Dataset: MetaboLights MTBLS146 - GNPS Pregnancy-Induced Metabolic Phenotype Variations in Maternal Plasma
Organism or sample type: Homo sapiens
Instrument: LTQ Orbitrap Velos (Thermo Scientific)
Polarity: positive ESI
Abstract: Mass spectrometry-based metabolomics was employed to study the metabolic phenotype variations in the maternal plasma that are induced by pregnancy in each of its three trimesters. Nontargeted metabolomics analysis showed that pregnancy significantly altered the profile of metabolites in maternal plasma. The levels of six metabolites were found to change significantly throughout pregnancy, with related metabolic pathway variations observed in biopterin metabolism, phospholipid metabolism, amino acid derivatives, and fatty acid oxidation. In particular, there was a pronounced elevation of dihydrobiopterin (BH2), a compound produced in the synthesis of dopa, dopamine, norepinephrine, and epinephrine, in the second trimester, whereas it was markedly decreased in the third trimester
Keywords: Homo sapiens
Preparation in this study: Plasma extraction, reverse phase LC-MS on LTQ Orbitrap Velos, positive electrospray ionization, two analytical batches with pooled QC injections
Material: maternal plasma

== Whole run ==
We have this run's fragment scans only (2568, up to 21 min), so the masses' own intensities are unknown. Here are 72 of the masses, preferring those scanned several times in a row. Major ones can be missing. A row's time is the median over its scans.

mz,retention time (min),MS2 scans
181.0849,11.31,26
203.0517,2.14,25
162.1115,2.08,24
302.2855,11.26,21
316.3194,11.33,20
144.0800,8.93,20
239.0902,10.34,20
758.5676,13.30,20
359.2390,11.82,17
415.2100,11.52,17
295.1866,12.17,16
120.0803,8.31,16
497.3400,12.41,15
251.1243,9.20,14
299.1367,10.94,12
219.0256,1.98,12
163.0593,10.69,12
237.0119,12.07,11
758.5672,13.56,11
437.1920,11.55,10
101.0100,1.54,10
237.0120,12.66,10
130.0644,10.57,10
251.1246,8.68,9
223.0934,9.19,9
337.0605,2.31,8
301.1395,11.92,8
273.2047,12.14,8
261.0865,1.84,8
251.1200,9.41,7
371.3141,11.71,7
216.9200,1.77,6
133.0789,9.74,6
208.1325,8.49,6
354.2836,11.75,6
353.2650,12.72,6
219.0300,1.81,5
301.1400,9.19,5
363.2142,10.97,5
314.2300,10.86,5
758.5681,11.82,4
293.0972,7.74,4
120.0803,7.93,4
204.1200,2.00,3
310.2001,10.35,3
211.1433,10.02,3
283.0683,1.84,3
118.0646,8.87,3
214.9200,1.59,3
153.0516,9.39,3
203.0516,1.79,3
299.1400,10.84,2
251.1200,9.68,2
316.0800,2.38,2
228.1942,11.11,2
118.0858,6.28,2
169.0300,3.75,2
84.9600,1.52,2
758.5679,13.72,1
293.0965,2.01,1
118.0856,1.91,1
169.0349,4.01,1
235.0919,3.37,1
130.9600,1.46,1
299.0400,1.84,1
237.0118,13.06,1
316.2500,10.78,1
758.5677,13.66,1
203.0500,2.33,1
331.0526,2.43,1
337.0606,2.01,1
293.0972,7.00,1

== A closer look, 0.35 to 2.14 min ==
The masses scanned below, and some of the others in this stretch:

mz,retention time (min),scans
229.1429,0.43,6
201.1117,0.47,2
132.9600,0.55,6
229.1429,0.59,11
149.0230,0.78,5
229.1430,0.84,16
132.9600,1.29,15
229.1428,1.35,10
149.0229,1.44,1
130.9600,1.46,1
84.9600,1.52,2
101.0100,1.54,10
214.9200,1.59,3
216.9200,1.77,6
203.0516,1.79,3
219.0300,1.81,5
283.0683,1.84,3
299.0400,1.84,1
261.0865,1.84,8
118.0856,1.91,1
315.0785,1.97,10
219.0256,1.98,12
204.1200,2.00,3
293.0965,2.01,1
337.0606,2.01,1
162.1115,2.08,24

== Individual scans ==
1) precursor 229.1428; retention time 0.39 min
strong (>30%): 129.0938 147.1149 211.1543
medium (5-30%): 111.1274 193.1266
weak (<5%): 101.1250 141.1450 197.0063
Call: Tentative composition C12H21O4+. Some main peaks are unassigned, so the spectrum may be mixed.

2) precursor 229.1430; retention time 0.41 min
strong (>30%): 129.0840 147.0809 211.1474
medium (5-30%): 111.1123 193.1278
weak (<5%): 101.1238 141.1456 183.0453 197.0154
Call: Tentative composition C12H21O4+. This scan alone may not settle the call. Some main peaks are unassigned, so the spectrum may be mixed.

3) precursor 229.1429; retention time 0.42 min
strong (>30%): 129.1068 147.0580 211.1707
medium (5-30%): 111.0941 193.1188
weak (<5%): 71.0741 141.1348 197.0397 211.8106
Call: The ion is C12H21O4+. This scan alone may not settle the call. Some main peaks are unassigned, so the spectrum may be mixed.

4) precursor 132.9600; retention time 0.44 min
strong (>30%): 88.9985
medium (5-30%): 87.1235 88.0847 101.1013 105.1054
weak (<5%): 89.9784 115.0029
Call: Likely inorganic or metal-containing ion. This scan alone may not settle the call. Confidence 0.78.

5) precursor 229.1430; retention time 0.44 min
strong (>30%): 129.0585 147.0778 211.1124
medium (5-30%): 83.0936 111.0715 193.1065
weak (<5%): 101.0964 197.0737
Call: Tentative composition C12H21O4+. This scan alone may not settle the call. Some main peaks are unassigned, so the spectrum may be mixed.

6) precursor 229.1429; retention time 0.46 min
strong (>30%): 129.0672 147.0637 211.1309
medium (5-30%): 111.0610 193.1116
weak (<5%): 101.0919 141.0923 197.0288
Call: Tentative composition C12H21O4+. This scan alone may not settle the call. Confidence 0.85.
Peak formulas, by exact mass:
- m/z 147.0637 C6H11O4+ (loss of C6H10)
- m/z 211.1309 C12H19O3+ (loss of H2O)

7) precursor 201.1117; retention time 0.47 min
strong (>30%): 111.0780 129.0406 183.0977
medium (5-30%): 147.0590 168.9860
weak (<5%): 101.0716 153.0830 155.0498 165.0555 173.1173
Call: Tentative composition C10H17O4+. This scan alone may not settle the call. Some main peaks are unassigned, so the spectrum may be mixed.

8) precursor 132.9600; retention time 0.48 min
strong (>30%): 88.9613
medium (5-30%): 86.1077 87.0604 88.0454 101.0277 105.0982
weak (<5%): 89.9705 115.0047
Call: Likely inorganic or metal-containing ion. This scan alone may not settle the call. Confidence 0.78.

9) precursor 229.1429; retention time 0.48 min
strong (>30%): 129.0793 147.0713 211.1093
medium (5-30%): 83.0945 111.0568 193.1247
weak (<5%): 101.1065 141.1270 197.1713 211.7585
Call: The ion is C12H21O4+. This scan alone may not settle the call. Some main peaks are unassigned, so the spectrum may be mixed.

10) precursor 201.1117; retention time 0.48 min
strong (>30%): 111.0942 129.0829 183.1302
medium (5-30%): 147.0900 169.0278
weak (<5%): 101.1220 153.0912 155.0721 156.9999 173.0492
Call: Tentative composition C10H17O4+. This scan alone may not settle the call. Some main peaks are unassigned, so the spectrum may be mixed.

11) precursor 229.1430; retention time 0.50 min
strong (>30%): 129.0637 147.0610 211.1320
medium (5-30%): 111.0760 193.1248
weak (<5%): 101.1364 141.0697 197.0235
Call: Tentative composition C12H21O4+. This scan alone may not settle the call. Confidence 0.85.
Peak formulas, by exact mass:
- m/z 211.1320 C12H19O3+ (loss of H2O)

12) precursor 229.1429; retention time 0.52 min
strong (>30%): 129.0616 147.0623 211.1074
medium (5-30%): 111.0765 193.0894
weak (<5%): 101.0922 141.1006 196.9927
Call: The ion is C12H21O4+. This scan alone may not settle the call. Some main peaks are unassigned, so the spectrum may be mixed.

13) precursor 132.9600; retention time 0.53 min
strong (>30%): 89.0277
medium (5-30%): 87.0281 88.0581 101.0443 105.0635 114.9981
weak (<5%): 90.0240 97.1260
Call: Likely inorganic or metal-containing ion. This scan alone may not settle the call. Confidence 0.78.

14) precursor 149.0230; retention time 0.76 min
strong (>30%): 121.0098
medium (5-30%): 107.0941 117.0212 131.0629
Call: Tentative composition C8H5O3+. This scan alone may not settle the call. Some main peaks are unassigned, so the spectrum may be mixed.

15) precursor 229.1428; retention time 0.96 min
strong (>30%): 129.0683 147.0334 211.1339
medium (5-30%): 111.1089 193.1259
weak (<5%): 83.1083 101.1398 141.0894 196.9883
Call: Tentative composition C12H21O4+. This scan alone may not settle the call. Confidence 0.73.
Peak formulas, by exact mass:
- m/z 211.1339 C12H19O3+ (loss of H2O)

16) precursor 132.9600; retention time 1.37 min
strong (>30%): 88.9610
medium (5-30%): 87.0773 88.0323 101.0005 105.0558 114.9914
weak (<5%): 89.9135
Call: Likely inorganic or metal-containing ion. This scan alone may not settle the call. Confidence 0.78.

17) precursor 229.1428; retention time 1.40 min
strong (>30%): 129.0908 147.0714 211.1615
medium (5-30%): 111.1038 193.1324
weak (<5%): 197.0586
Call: Tentative composition C12H21O4+. This scan alone may not settle the call. Some main peaks are unassigned, so the spectrum may be mixed.

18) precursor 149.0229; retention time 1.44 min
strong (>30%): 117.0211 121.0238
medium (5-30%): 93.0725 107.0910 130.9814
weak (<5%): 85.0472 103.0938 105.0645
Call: Tentative composition C8H5O3+. This scan alone may not settle the call. Some main peaks are unassigned, so the spectrum may be mixed.

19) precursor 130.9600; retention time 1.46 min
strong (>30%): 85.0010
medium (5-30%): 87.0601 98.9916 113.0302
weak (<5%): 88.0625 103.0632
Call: Likely inorganic or metal-containing ion. This scan alone may not settle the call. Confidence 0.78.

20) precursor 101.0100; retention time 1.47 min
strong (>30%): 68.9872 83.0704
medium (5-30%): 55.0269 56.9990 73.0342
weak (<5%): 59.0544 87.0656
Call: Likely inorganic or metal-containing ion. This scan alone may not settle the call. Confidence 0.78.

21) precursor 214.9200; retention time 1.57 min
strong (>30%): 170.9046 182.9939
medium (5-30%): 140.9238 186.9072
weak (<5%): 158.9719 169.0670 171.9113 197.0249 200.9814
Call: Likely inorganic or metal-containing ion. Confidence 0.80.

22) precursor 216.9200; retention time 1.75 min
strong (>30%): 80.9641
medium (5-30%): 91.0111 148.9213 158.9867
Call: Likely inorganic or metal-containing ion. Confidence 0.65.

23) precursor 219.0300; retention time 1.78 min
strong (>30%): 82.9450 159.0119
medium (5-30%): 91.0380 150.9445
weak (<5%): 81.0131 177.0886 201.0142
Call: Likely inorganic or metal-containing ion. Confidence 0.80.

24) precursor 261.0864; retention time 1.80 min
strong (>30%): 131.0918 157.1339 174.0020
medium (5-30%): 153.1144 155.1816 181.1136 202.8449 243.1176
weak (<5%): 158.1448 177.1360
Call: [M+Na]+ of C8H18N2O4S, probably 4-(2-Hydroxyethyl)-1-piperazineethanesulfonic acid, O=S(=O)(O)CCN1CCN(CCO)CC1. Confidence 0.88. Likely class: Diazinanes. This scan alone may not settle the call.
Structure candidates for C8H18N2O4S [M+Na]+, most likely first:
- 4-(2-Hydroxyethyl)-1-piperazineethanesulfonic acid, O=S(=O)(O)CCN1CCN(CCO)CC1 88%
- something else 12%
Peak formulas, by exact mass:
- m/z 157.1339 C8H17N2O+ (piece *CCN1CCN(CCO)CC1)

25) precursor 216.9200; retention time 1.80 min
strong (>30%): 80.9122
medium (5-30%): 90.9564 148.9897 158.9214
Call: Likely inorganic or metal-containing ion. This scan alone may not settle the call. Confidence 0.78.

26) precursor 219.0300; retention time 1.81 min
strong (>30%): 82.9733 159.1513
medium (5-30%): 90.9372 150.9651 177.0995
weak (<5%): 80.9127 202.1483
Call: Likely inorganic or metal-containing ion. This scan alone may not settle the call. Confidence 0.78.

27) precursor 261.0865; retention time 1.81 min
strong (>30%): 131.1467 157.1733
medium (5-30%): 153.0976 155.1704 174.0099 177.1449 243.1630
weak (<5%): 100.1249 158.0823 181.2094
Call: The ion is C8H18N2NaO4S+. This scan alone may not settle the call. Some main peaks are unassigned, so the spectrum may be mixed.

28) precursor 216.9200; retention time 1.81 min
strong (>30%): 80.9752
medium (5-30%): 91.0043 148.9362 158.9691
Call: Likely inorganic or metal-containing ion. Confidence 0.80.

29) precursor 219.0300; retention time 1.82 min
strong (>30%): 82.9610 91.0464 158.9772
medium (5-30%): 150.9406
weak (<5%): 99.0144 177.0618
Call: Likely inorganic or metal-containing ion. Confidence 0.65.

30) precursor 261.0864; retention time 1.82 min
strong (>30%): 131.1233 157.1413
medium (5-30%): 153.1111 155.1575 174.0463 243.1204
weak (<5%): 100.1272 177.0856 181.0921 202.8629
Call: The ion is C8H18N2NaO4S+. This scan alone may not settle the call. Some main peaks are unassigned, so the spectrum may be mixed.

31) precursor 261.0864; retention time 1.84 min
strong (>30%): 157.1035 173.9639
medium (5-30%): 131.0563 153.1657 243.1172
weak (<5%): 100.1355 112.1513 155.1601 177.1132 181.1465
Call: The ion is C8H18N2NaO4S+. This scan alone may not settle the call.

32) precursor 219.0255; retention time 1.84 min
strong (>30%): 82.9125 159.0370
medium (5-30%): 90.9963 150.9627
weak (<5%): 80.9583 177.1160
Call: Likely inorganic or metal-containing ion. This scan alone may not settle the call. Confidence 0.77.

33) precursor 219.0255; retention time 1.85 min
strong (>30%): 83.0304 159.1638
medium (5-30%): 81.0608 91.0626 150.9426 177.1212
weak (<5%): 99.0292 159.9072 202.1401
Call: Likely inorganic or metal-containing ion. This scan alone may not settle the call. Confidence 0.76.

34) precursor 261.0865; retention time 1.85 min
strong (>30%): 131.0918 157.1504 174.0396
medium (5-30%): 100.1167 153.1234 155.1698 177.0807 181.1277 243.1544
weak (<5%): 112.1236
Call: The ion is C8H18N2NaO4S+. This scan alone may not settle the call. Some main peaks are unassigned, so the spectrum may be mixed.

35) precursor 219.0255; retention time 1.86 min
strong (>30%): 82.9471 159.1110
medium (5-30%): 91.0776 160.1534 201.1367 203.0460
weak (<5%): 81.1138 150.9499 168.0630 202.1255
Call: Likely inorganic or metal-containing ion. This scan alone may not settle the call. Confidence 0.75.

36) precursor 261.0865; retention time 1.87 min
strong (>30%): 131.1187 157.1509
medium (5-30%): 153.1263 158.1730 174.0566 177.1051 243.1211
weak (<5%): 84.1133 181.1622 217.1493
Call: The ion is C8H18N2NaO4S+. This scan alone may not settle the call. Some main peaks are unassigned, so the spectrum may be mixed.

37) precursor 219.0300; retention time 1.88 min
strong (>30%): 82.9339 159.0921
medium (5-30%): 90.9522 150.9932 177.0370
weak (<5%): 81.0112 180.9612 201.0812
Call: Likely inorganic or metal-containing ion. This scan alone may not settle the call. Confidence 0.78.

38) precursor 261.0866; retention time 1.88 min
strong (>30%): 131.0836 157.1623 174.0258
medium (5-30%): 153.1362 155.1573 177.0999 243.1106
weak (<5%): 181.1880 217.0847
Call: The ion is C8H18N2NaO4S+. This scan alone may not settle the call. Some main peaks are unassigned, so the spectrum may be mixed.

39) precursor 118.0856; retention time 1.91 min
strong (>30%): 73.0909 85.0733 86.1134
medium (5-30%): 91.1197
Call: Tentative composition C5H12NO2+. This scan alone may not settle the call. Some main peaks are unassigned, so the spectrum may be mixed.

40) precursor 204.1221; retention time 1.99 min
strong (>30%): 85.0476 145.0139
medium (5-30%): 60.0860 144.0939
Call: The ion is C9H18NO4+. This scan alone may not settle the call. Some main peaks are unassigned, so the spectrum may be mixed.

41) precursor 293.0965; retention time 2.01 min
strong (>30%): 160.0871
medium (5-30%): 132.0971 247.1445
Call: The ion is C10H17N2O8+. This scan alone may not settle the call. Some main peaks are unassigned, so the spectrum may be mixed.

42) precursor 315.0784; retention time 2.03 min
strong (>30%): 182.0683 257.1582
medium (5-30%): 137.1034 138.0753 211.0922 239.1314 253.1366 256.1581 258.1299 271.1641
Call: Tentative composition C10H16N2NaO8+. This scan alone may not settle the call. Some main peaks are unassigned, so the spectrum may be mixed.

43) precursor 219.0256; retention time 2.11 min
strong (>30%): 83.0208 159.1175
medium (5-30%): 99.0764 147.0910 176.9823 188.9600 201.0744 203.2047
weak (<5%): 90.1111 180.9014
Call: Likely inorganic or metal-containing ion. This scan alone may not settle the call. Confidence 0.76.

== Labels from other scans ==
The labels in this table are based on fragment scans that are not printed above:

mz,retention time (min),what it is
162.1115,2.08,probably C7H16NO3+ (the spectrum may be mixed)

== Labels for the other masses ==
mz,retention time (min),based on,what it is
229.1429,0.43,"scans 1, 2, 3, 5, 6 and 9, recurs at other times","tentatively C12H21O4+ (the spectrum may be mixed) (perhaps background, or a peak's tail)"
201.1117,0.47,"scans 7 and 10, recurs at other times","tentatively C10H17O4+ (the spectrum may be mixed) (perhaps background, or a peak's tail)"
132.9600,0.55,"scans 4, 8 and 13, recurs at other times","probably an inorganic or metal-containing ion (perhaps background, or a peak's tail)"
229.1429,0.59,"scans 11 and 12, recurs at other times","tentatively C12H21O4+ (perhaps background, or a peak's tail)"
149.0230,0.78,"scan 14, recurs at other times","tentatively C8H5O3+ (the spectrum may be mixed) (perhaps background, or a peak's tail)"
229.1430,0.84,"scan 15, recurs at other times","tentatively C12H21O4+ (perhaps background, or a peak's tail)"
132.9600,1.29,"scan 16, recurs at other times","probably an inorganic or metal-containing ion (perhaps background, or a peak's tail)"
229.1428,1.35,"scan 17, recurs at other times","tentatively C12H21O4+ (the spectrum may be mixed) (perhaps background, or a peak's tail)"
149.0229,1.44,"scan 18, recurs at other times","tentatively C8H5O3+ (the spectrum may be mixed) (perhaps background, or a peak's tail)"
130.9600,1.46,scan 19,probably an inorganic or metal-containing ion
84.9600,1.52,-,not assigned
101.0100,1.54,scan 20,probably an inorganic or metal-containing ion
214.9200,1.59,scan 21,probably an inorganic or metal-containing ion
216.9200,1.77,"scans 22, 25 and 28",probably an inorganic or metal-containing ion
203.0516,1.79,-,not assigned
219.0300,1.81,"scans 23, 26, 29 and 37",probably an inorganic or metal-containing ion
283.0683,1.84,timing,"probably [M+2Na-H]+ of the molecule that gives 261.0865 (C8H18N2O4S), usually a lab contaminant"
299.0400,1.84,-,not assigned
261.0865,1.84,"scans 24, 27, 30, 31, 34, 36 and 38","likely 4-(2-Hydroxyethyl)-1-piperazineethanesulfonic acid, C8H18N2O4S [M+Na]+, usually a lab contaminant"
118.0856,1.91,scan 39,tentatively C5H12NO2+ (the spectrum may be mixed)
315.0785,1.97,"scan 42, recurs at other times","tentatively C10H16N2NaO8+ (the spectrum may be mixed) (perhaps background, or a peak's tail)"
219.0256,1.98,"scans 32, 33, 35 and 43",probably an inorganic or metal-containing ion
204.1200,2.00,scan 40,probably C9H18NO4+ (the spectrum may be mixed)
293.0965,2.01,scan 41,probably C10H17N2O8+ (the spectrum may be mixed)
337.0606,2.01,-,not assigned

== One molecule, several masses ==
- At 1.84 min, 2 masses probably come from one molecule, likely 4-(2-Hydroxyethyl)-1-piperazineethanesulfonic acid (C8H18N2O4S), usually a lab contaminant: 261.0865 [M+Na]+ and 283.0683 [M+2Na-H]+.